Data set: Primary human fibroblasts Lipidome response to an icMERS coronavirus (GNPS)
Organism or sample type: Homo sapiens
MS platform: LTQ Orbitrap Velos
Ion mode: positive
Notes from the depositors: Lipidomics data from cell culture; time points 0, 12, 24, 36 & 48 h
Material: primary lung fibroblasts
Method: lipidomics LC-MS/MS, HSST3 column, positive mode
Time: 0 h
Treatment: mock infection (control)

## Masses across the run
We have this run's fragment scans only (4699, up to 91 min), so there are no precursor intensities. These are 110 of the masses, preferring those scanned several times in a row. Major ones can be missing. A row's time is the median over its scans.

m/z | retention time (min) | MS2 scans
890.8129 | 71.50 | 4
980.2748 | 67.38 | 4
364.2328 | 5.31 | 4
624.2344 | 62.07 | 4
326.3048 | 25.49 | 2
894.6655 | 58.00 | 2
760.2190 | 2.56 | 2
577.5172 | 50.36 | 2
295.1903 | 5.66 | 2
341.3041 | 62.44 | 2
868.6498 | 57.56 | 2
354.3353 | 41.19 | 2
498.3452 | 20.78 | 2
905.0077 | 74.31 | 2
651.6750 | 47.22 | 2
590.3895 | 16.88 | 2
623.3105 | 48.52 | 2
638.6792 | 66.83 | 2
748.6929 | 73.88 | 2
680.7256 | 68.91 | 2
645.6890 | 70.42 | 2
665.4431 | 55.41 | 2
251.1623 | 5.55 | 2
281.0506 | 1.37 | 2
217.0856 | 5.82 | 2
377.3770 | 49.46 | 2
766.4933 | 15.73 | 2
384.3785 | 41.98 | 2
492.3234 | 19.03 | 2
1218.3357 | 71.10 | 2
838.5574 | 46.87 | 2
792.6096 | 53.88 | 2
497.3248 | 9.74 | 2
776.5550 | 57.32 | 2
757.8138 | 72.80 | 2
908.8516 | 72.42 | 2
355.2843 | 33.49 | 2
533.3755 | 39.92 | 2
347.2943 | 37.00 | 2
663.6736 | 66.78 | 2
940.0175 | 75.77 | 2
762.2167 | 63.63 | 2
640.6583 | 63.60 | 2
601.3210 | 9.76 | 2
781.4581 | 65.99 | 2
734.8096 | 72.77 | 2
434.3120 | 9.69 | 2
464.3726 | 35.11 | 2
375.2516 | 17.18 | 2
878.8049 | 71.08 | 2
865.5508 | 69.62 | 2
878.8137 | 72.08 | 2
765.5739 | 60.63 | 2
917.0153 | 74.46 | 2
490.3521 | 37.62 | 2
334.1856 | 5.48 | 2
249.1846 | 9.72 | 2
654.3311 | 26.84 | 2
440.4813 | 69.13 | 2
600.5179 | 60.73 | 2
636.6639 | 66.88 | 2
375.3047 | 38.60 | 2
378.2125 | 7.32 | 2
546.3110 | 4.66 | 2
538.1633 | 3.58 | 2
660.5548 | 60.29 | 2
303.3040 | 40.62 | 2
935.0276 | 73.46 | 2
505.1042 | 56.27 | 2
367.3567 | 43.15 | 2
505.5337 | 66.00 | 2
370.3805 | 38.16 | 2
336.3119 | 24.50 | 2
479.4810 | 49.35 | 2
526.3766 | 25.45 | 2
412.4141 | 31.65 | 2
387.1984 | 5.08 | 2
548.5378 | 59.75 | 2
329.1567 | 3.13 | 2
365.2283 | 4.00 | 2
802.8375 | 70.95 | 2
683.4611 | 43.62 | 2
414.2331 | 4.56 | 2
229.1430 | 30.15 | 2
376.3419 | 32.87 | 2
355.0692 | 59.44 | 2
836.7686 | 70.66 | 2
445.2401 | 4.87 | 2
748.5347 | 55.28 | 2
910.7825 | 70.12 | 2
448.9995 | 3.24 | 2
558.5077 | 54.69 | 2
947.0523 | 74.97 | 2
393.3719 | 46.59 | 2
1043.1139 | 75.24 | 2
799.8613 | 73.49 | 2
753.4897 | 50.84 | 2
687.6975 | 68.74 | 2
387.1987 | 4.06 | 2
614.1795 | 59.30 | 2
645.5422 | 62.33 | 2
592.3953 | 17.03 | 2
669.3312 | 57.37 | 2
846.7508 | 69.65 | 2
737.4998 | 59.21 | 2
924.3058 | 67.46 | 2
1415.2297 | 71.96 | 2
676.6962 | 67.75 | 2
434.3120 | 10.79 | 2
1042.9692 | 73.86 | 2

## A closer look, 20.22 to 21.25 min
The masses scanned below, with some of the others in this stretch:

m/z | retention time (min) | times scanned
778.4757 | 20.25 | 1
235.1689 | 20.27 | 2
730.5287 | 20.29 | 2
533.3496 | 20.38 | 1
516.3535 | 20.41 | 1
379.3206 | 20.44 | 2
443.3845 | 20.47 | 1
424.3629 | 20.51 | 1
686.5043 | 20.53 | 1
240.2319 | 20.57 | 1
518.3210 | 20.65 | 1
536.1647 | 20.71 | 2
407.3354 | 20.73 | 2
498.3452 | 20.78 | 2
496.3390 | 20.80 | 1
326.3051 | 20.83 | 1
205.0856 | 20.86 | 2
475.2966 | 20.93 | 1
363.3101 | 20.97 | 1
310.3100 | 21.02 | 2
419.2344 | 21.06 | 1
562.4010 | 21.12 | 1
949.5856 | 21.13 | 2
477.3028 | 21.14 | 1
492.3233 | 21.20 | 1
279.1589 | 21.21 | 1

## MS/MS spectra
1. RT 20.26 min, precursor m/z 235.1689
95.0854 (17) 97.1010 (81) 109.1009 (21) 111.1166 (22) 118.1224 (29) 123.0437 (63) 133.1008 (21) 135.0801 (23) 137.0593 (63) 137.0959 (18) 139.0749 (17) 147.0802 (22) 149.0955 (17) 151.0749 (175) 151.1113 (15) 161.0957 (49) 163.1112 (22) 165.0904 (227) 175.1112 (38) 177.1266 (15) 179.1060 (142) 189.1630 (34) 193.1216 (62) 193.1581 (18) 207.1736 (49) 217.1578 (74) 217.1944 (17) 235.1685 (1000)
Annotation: Ion formula C15H23O2+; adduct and structure open.
Annotated peaks: 235.1685 C15H23O2+ (precursor); 217.1578 C15H21O+ (loss of H2O); 207.1736 C14H23O+ (loss of CO); 193.1581 C13H21O+ (loss of C2H2O); 193.1216 C12H17O2+ (loss of C3H6); 189.1630 C14H21+ (loss of CH2O2); 179.1060 C11H15O2+ (loss of C4H8); 177.1266 C12H17O+ (loss of C3H6O); 175.1112 C12H15O+ (loss of C3H8O); 165.0904 C10H13O2+ (loss of C5H10); 163.1112 C11H15O+ (loss of C4H8O); 161.0957 C11H13O+ (loss of C4H10O); 151.1113 C10H15O+ (loss of C5H8O); 151.0749 C9H11O2+ (loss of C6H12); 149.0955 C10H13O+ (loss of C5H10O); 147.0802 C10H11O+ (loss of C5H12O); 139.0749 C8H11O2+ (loss of C7H12); 137.0959 C9H13O+ (loss of C6H10O); 137.0593 C8H9O2+ (loss of C7H14); 135.0801 C9H11O+ (loss of C6H12O); 133.1008 C10H13+ (loss of C5H10O2); 123.0437 C7H7O2+ (loss of C8H16); 111.1166 C8H15+ (loss of C7H8O2); 109.1009 C8H13+ (loss of C7H10O2); 97.1010 C7H13+ (loss of C8H10O2); 95.0854 C7H11+ (loss of C8H12O2)

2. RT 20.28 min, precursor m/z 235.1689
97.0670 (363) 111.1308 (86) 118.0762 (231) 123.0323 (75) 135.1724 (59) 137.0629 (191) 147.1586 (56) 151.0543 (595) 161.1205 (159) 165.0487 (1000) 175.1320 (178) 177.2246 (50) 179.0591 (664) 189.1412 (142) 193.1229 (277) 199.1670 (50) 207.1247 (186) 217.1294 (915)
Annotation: Ion formula probably C15H23O2+. Some main peaks are unassigned, so the spectrum may be mixed.

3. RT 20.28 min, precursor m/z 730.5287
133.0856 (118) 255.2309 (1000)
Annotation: Ion C36H76NO13+, likely [M+NH4]+ of C36H72O13; structure open. Likely class: Fatty Acyls.
Candidates for C36H72O13 [M+NH4]+, with the chance of each: CCCCCCCCCCCCCC(=O)OCCOCCOCCOCCOCCOCCOCCOCCOCCOCCOCCO, p=51%; something else, p=49%
Annotated peaks: 255.2309 C16H31O2+; 133.0856 C6H13O3+

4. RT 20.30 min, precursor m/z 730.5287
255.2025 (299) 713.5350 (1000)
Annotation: Ion formula C36H76NO13+; adduct and structure open. This scan alone may not settle the call.

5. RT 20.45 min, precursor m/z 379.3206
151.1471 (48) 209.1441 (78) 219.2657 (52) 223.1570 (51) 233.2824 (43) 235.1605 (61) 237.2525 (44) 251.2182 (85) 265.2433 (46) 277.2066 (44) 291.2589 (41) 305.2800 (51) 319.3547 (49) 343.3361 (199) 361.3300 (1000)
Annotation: Ion formula C24H43O3+; adduct and structure open. This scan alone may not settle the call. Some main peaks are unassigned, so the spectrum may be mixed.

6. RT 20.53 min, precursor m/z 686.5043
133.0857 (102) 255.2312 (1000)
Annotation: Tentatively CCCCCCCCCCCCCC(=O)OCCOCCOCCOCCOCCOCCOCCOCCOCCOCCO or a related isomer (C34H68O12, [M+NH4]+).
Annotated peaks: 255.2312 C16H31O2+; 133.0857 C6H13O3+

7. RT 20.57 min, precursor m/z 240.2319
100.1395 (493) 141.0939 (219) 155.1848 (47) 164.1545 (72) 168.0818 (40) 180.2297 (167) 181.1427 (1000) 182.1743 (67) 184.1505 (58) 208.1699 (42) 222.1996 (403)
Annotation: Ion formula probably C15H30NO+. Some main peaks are unassigned, so the spectrum may be mixed.

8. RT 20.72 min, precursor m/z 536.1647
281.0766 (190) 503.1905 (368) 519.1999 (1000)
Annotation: Reads as siloxane background ion. This scan alone may not settle the call.

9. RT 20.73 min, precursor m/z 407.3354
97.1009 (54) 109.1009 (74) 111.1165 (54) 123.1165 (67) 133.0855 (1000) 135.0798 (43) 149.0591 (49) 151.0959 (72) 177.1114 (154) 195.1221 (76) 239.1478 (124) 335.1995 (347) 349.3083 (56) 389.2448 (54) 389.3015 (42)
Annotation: Ion C22H47O6+, likely [M+H]+ of C22H46O6; structure open. Likely class: Organooxygen compounds.
Candidates for C22H46O6 [M+H]+, with the chance of each: Laureth-5, CCCCCCCCCCCCOCCOCCOCCOCCOCCO, p=20%; something else, p=80%
Annotated peaks: 239.1478 C10H23O6+ (loss of C12H24); 195.1221 C8H19O5+; 151.0959 C6H15O4+; 135.0798 C9H11O+; 123.1165 C9H15+; 111.1165 C8H15+; 109.1009 C8H13+; 97.1009 C7H13+

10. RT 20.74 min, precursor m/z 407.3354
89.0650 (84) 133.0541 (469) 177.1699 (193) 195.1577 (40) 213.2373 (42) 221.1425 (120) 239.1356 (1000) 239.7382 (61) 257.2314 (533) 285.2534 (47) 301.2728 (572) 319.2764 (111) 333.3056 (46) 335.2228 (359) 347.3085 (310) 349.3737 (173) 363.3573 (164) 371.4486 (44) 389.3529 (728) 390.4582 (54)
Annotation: Ion formula probably C22H47O6+. This scan alone may not settle the call. Some main peaks are unassigned, so the spectrum may be mixed.

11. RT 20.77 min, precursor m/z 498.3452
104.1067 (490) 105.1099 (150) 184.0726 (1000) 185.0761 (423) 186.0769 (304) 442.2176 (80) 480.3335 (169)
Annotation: Ion formula C24H51NO7P+; adduct and structure open. What was isolated is the M+2 isotope of that ion.

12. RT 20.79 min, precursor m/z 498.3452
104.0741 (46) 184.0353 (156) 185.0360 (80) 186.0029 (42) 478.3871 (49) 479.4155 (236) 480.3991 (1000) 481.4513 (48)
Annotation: Ion formula probably C24H51NO7P+. What was isolated is the M+2 isotope of that ion.

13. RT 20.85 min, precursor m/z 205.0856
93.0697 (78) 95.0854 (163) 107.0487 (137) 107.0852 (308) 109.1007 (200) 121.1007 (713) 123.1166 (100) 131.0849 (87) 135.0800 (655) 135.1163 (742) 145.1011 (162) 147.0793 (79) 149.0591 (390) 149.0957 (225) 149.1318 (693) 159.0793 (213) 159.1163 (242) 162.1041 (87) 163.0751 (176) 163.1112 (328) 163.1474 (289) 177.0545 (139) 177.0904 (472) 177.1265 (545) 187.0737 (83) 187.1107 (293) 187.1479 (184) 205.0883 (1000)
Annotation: Ion formula C12H13O3+; adduct and structure open.

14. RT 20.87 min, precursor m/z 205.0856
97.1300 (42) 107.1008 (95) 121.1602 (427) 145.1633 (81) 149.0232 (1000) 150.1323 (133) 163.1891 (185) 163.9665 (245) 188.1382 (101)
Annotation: Ion C12H13O3+, likely [M+H]+ of C12H12O3; structure open.

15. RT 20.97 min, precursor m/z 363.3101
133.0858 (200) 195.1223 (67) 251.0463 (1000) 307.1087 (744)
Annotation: Ion formula probably C20H43O5+. Some main peaks are unassigned, so the spectrum may be mixed.

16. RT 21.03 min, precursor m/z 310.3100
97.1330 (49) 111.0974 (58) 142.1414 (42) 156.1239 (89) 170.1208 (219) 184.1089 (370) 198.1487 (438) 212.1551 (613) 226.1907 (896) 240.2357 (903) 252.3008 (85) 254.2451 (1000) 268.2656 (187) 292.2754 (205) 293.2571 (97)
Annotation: Ion formula probably C20H40NO+. Some main peaks are unassigned, so the spectrum may be mixed.

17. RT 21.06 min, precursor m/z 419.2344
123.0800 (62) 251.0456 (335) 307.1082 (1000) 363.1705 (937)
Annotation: Tentatively CC(C)(C)c1ccc(OP(=O)(O)Oc2ccccc2C(C)(C)C)c(C(C)(C)C)c1 or a related isomer (C24H35O4P, [M+H]+).
Candidates for C24H35O4P [M+H]+, with the chance of each: CC(C)(C)c1ccc(OP(=O)(O)Oc2ccccc2C(C)(C)C)c(C(C)(C)C)c1, p=11%; CC(C)(C)c1ccc(OP(=O)(O)Oc2ccc(C(C)(C)C)cc2C(C)(C)C)cc1 (in silico), p=5%; something else, p=84%
Annotated peaks: 363.1705 C20H28O4P+ (loss of C4H8); 307.1082 C16H20O4P+ (loss of C8H16); 251.0456 C12H12O4P+ (loss of C12H24); 123.0800 C8H11O+

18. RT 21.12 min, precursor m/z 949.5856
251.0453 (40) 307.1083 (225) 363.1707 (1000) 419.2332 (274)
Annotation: Ion formula probably C56H87O8P2+.

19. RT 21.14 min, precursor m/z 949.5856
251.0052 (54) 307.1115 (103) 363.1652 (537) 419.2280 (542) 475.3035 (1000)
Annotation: Ion C56H87O8P2+, likely [2M+H]+ of C28H43O4P; structure open. Another ion of the same compound would help confirm this.
Annotated peaks: 307.1115 C23H15O+

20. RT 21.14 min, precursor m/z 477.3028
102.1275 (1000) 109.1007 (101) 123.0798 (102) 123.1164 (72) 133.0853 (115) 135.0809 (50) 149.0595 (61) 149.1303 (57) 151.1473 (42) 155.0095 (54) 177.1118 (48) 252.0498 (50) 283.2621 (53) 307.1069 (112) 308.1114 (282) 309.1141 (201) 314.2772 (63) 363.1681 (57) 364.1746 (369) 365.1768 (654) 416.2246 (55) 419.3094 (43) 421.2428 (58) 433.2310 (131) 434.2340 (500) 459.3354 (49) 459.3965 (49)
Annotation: Small ions: 123.1164 C9H15+, 109.1007 C8H13+, 102.1275 C6H16N+.

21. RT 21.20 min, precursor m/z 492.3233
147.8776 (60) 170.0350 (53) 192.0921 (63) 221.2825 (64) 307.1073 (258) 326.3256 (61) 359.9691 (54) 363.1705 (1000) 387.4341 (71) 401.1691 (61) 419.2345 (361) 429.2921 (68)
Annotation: Elutes with scan 19, and the two masses fit one molecule, C28H43O4P, as [2M+H]+ there and [M+NH4]+ here. So this ion is probably C28H47NO4P+.
Candidates for C28H43O4P [M+NH4]+, with the chance of each: bis(2,4-ditert-butylphenyl) hydrogen phosphate, CC(C)(C)c1ccc(OP(=O)(O)Oc2ccc(C(C)(C)C)cc2C(C)(C)C)c(C(C)(C)C)c1, p=35%; bis(2,6-ditert-butylphenyl) hydrogen phosphate, CC(C)(C)c1cccc(C(C)(C)C)c1OP(=O)(O)Oc1c(C(C)(C)C)cccc1C(C)(C)C, p=4%; something else, p=61%
Annotated peaks: 419.2345 C24H36O4P+ (loss of C4H11N); 363.1705 C20H28O4P+ (loss of C8H19N); 307.1073 C16H20O4P+ (loss of C12H27N)

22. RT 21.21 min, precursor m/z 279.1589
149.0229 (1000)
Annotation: Tentative: Dibutyl phthalate (C16H22O4, [M+H]+), CCCCOC(=O)c1ccccc1C(=O)OCCCC, or a close isomer.
Annotated peaks: 149.0229 C8H5O3+ (loss of C8H18O)

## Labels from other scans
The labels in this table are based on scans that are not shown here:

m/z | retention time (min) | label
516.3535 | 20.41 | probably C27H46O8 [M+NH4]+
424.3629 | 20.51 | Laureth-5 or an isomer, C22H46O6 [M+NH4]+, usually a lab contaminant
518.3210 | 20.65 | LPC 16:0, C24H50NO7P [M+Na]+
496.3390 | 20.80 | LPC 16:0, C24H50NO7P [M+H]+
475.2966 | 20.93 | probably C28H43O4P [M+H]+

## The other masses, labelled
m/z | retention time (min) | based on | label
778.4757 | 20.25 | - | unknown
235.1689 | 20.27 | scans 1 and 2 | C15H23O2+
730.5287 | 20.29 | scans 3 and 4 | probably C36H72O13 [M+NH4]+
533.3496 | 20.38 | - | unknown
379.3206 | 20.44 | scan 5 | probably C24H43O3+ (the spectrum may be mixed)
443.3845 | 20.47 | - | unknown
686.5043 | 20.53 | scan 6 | tentatively CCCCCCCCCCCCCC(=O)OCCOCCOCCOCCOCCOCCOCCOCCOCCOCCO or an isomer, C34H68O12 [M+NH4]+, usually a lab contaminant
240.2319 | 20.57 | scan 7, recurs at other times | tentatively C15H30NO+ (the spectrum may be mixed) (perhaps background, or a peak's tail)
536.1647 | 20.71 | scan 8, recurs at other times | probably a siloxane background ion (perhaps background, or a peak's tail)
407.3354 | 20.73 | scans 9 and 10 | probably C22H46O6 [M+H]+
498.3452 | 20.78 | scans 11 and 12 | perhaps an isotope peak of C24H51NO7P+
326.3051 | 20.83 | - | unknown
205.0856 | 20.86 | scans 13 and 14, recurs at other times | probably C12H12O3 [M+H]+ (perhaps background, or a peak's tail)
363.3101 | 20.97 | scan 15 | tentatively C20H43O5+ (the spectrum may be mixed)
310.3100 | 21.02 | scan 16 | tentatively C20H40NO+ (the spectrum may be mixed)
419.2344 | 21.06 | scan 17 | tentatively CC(C)(C)c1ccc(OP(=O)(O)Oc2ccccc2C(C)(C)C)c(C(C)(C)C)c1 or an isomer, C24H35O4P [M+H]+, usually a lab contaminant
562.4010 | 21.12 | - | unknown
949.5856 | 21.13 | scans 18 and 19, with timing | probably [2M+H]+ of the molecule that gives 492.3233 (C28H43O4P)
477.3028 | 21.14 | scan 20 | unknown
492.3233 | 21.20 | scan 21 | probably C28H43O4P [M+NH4]+
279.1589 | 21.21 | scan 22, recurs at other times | tentatively Dibutyl phthalate or an isomer, C16H22O4 [M+H]+, usually a lab contaminant (perhaps background, or a peak's tail)

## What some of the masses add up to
- At 21.20 min, 2 masses probably come from one molecule, C28H43O4P: 492.3233 [M+NH4]+ and 949.5856 [2M+H]+.